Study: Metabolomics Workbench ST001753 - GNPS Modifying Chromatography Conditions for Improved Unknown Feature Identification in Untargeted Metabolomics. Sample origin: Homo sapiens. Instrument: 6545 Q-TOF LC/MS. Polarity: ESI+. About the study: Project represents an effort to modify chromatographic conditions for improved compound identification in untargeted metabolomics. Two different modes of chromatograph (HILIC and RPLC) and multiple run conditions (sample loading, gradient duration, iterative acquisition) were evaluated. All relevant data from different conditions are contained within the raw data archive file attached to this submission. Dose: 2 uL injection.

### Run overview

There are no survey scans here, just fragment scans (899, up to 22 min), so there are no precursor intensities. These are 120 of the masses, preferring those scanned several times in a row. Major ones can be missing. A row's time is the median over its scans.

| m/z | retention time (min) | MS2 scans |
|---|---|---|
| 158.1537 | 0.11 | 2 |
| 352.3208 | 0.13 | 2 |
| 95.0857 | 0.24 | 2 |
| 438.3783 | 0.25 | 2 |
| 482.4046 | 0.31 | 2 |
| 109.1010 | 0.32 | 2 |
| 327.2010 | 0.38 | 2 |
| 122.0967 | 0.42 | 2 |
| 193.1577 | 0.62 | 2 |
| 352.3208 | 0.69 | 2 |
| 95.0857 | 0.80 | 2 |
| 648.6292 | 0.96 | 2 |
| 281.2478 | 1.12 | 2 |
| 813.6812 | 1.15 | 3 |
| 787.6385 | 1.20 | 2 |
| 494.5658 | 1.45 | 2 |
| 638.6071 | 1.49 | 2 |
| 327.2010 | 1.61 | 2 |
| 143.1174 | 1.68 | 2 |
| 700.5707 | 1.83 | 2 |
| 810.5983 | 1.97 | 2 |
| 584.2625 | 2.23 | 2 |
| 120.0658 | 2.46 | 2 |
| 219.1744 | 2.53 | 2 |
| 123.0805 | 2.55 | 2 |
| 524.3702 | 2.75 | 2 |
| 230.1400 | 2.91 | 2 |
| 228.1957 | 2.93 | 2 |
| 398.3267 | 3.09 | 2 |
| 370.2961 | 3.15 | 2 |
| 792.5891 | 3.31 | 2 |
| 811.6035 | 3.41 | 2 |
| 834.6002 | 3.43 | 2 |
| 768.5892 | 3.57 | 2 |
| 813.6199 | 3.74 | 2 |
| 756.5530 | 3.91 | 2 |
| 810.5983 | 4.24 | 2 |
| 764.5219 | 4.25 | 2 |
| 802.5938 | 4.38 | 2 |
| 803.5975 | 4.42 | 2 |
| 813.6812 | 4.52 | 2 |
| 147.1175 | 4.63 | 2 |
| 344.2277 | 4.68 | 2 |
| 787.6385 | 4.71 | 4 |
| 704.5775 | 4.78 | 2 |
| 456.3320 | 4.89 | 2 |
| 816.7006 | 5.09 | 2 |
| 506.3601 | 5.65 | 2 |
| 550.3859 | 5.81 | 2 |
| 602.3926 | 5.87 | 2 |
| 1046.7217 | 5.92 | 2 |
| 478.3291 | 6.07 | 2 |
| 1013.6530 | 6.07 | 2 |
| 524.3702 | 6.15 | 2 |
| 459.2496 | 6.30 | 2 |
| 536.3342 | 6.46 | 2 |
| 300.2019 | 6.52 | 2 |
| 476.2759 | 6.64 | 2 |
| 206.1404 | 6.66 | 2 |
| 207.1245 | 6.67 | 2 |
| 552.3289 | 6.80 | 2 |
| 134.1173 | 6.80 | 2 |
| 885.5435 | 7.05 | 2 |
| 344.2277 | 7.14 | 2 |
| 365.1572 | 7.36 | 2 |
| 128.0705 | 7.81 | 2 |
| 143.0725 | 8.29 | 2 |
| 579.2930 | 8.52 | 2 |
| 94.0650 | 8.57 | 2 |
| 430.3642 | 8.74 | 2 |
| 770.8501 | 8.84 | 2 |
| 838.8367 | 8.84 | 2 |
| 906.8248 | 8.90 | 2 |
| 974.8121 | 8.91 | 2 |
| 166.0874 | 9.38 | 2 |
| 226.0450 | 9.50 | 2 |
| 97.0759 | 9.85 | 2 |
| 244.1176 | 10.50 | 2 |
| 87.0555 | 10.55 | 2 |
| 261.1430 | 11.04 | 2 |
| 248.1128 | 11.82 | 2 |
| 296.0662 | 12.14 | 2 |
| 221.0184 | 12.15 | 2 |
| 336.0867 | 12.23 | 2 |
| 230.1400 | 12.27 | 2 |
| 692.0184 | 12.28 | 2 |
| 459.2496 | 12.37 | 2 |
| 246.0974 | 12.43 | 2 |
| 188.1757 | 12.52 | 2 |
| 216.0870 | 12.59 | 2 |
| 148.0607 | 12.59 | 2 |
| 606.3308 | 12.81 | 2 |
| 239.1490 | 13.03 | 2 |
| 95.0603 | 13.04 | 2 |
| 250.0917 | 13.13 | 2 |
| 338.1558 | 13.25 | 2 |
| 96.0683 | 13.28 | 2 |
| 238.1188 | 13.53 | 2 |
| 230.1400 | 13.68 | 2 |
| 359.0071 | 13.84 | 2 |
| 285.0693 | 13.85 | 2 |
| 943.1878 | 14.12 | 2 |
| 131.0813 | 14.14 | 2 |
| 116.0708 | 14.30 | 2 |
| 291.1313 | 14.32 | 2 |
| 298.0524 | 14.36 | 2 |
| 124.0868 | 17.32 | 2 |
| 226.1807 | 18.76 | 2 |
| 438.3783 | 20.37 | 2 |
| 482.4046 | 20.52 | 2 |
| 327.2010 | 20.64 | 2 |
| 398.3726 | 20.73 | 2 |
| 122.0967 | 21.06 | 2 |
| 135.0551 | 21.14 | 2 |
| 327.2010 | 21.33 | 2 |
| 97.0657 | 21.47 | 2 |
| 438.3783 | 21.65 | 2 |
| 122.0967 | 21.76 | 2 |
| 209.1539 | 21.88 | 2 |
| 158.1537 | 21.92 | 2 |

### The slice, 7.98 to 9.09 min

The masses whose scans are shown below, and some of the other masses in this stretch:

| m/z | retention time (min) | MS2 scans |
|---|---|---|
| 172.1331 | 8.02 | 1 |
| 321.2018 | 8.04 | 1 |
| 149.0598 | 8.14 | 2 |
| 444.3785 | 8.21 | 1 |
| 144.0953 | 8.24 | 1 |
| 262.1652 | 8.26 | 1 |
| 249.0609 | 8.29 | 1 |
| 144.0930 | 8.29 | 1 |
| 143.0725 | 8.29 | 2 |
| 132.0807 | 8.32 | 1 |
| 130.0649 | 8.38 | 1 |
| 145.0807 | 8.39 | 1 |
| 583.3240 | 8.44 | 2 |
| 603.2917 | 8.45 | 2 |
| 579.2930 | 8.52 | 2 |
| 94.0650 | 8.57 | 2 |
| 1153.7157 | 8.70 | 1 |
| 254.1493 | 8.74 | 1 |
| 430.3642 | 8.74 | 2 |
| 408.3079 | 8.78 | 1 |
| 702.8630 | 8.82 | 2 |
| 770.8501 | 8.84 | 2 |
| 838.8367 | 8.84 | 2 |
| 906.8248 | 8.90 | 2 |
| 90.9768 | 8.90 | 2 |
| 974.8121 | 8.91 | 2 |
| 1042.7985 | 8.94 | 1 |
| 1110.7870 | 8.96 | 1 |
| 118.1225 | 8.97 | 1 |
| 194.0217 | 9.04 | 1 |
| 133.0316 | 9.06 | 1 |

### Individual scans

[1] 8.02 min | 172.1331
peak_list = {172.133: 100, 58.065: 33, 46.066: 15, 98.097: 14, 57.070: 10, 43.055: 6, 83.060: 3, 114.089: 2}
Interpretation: Ion formula C9H18NO2+; adduct and structure open.

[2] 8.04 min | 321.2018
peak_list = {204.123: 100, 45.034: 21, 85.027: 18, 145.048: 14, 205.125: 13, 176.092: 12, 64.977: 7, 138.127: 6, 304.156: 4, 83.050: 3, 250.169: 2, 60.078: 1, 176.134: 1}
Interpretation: By mass alone: 138.127 C9H16N+. Tentative formulas, best first: C14H29N2O6+ 0.22. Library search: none.

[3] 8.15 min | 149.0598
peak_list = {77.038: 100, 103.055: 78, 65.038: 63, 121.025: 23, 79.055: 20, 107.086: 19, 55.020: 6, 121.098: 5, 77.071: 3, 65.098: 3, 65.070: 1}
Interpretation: Losses from the precursor: CH2O2 to 103.055. By mass alone: 77.038 C6H5+, 65.038 C5H5+. Formula: undetermined. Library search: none.

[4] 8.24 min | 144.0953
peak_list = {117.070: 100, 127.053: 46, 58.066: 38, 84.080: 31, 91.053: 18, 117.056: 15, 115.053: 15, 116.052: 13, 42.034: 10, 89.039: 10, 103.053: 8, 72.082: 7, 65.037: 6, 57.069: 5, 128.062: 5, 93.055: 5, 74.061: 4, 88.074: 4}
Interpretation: By mass alone: 89.039 C7H5+. Formula: undetermined. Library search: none.

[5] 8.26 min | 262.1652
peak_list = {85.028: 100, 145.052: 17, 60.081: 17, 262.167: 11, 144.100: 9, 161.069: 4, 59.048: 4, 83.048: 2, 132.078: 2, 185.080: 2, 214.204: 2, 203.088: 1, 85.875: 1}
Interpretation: [M+H]+ of CAR 5:0;O, C12H23NO5 (rule-based lipid annotation). Only the carbons, unsaturation and extra oxygens of the chain are known.

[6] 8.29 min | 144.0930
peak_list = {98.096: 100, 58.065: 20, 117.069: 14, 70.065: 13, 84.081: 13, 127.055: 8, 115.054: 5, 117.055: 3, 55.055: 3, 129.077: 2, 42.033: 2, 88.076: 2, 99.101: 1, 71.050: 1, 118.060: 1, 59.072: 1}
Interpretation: Formula: undetermined. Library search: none.

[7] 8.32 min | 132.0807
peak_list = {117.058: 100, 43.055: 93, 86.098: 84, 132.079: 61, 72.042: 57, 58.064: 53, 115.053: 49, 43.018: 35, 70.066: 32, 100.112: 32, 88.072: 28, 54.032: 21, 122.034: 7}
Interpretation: Ion formula C9H10N+; adduct and structure open.

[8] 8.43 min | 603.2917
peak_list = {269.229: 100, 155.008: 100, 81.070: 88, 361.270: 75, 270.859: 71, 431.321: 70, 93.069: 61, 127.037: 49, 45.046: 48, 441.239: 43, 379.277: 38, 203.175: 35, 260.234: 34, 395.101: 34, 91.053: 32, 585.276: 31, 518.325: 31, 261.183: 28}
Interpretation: Losses from the precursor: C6H10O5 to 441.239. By mass alone: 93.069 C7H9+, 81.070 C6H9+. Formula: undetermined. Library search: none.

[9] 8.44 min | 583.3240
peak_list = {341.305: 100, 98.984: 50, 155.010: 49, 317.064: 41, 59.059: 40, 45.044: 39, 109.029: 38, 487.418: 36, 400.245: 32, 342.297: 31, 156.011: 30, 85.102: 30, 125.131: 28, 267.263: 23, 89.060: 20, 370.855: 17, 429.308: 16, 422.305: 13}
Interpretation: Tentatively the lipid LPI 18:0 (C27H53O12P, [M+H-H2O]+).

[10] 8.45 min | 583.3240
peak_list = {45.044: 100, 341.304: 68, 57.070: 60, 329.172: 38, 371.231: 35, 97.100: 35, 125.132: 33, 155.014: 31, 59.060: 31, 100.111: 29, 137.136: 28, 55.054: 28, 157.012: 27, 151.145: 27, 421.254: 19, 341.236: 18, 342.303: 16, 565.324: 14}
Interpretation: Best ion formula, uncertain: C32H48NaO8+.

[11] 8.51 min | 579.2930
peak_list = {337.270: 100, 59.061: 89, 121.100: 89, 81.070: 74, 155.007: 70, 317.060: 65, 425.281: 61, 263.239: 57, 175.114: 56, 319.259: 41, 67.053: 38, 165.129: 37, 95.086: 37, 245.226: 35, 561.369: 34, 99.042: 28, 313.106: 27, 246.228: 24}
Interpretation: Best ion formula, uncertain: C32H44NaO8+.

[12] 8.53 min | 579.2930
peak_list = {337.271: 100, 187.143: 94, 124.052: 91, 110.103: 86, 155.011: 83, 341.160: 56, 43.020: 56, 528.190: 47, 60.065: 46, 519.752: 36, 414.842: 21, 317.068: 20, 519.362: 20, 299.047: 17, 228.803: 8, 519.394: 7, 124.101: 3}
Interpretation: Best ion formula, uncertain: C32H44NaO8+. A better scan would help confirm this.

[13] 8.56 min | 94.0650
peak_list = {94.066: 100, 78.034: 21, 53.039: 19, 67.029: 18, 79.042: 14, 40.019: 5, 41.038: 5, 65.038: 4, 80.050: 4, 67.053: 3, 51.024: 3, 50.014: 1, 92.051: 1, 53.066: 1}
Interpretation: Ion formula C6H8N+; adduct and structure open. Likely class: Pyridines and derivatives.
Candidates, with the chance of each:
- N-Methylpyridinium, C[n+]1ccccc1 as [M]+: 0.44
- 2-Methylpyridine, Cc1ccccn1 as [M+H]+: 0.06
- none of these: 0.50

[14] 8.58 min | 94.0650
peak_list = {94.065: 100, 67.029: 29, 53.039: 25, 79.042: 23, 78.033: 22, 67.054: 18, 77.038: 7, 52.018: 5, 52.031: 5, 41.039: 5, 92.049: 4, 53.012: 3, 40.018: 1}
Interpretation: Losses from the precursor: NH3 to 77.038, HCN to 67.054, C3H6 to 52.018. Ion formula C6H8N+; adduct and structure open.
Candidates, with the chance of each:
- N-Methylpyridinium, C[n+]1ccccc1 as [M]+: 0.44
- 2-Methylpyridine, Cc1ccccn1 as [M+H]+: 0.06
- none of these: 0.50

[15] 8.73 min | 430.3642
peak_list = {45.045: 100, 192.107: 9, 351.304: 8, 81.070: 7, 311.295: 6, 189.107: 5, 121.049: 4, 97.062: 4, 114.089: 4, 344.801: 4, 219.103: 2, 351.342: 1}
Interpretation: By mass alone: 81.070 C6H9+. Tentative formulas, best first: C23H48N3O4+ 0.35. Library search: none.

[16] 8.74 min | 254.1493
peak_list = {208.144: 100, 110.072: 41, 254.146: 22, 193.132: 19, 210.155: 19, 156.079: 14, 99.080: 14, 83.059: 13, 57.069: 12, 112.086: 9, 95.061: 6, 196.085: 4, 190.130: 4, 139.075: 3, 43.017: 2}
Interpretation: Losses from the precursor: CH2O2 to 208.144. [M+H]+ of C12H19N3O3; probably 2-(hexanoylamino)-3-(1H-imidazol-5-yl)propanoic acid, CCCCCC(=O)NC(Cc1cnc[nH]1)C(=O)O or a near isomer.

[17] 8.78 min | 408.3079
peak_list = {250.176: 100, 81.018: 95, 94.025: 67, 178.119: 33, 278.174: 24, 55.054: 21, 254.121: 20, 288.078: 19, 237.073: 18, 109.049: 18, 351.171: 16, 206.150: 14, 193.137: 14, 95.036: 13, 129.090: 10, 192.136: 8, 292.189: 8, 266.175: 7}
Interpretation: By mass alone: 109.049 C3H9O4+, 55.054 C4H7+. Formula: undetermined. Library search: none.

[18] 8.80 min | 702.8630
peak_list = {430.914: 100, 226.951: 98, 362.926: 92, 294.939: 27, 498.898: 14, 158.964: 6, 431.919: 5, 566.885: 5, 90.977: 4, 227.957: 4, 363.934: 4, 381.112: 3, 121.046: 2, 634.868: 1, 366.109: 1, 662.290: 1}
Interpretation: Likely salt cluster ion.

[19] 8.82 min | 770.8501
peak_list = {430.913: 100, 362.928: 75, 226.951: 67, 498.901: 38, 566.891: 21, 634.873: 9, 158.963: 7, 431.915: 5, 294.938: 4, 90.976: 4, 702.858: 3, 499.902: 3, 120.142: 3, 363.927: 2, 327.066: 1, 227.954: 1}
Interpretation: Likely salt cluster ion.

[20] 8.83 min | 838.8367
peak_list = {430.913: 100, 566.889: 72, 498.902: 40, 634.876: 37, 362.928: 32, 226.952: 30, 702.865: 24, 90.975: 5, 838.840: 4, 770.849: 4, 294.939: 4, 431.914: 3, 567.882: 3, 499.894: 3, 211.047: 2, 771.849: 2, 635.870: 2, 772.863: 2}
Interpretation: Likely salt cluster ion.

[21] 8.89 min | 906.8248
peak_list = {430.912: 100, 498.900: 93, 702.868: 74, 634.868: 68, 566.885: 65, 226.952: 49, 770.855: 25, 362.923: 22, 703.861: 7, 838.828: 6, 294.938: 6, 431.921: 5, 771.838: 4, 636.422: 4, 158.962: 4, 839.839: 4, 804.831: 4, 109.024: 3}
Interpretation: Likely salt cluster ion.

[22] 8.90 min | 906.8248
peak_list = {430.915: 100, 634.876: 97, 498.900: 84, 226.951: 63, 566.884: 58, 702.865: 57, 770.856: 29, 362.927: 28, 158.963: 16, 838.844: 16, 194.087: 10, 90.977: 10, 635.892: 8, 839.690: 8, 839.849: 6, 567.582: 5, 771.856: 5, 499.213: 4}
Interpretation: Likely salt cluster ion.

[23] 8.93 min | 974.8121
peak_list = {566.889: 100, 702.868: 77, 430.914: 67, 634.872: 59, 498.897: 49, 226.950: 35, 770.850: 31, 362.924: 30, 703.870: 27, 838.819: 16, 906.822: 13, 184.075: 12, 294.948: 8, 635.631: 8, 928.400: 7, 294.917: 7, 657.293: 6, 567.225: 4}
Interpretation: Likely salt cluster ion.

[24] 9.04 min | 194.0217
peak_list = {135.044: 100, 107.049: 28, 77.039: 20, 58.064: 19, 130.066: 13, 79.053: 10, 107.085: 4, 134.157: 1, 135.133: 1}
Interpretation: Formula: undetermined. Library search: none.

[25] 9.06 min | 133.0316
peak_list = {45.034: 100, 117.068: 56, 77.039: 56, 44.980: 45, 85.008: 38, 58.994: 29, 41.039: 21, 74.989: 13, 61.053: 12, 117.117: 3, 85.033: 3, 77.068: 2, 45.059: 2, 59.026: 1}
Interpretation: Best ion formula, uncertain: C5H9O2S+.

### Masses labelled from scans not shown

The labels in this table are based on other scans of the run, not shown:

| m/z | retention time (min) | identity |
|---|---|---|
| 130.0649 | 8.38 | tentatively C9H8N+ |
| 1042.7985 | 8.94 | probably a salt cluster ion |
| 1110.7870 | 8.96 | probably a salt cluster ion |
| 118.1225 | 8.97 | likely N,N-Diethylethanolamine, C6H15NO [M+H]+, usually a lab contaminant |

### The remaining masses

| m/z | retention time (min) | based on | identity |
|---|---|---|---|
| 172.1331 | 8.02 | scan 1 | C9H18NO2+ |
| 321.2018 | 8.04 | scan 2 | unknown |
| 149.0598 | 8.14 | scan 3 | unknown |
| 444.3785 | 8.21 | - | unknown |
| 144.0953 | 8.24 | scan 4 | unknown |
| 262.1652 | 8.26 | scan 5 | CAR 5:0;O, C12H23NO5 [M+H]+ |
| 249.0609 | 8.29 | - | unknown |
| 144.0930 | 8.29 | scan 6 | unknown |
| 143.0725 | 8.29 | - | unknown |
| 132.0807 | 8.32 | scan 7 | probably C9H10N+ |
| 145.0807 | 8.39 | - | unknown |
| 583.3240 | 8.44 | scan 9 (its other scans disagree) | tentatively LPI 18:0, C27H53O12P [M+H-H2O]+ |
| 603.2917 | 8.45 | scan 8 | unknown |
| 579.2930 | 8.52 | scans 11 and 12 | tentatively C32H44NaO8+ |
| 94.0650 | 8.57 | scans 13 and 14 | C6H8N+ |
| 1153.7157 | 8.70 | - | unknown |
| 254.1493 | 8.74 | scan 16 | likely 2-(hexanoylamino)-3-(1H-imidazol-5-yl)propanoic acid or an isomer, C12H19N3O3 [M+H]+ |
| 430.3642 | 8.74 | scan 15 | unknown |
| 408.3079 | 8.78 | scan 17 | unknown |
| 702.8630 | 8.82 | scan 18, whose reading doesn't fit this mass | unknown |
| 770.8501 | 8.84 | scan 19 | probably a salt cluster ion |
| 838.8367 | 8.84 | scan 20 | probably a salt cluster ion |
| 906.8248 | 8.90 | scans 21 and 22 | probably a salt cluster ion |
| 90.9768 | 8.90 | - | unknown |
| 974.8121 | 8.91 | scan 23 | probably a salt cluster ion |
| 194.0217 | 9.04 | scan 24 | unknown |
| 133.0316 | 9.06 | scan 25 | tentatively C5H9O2S+ |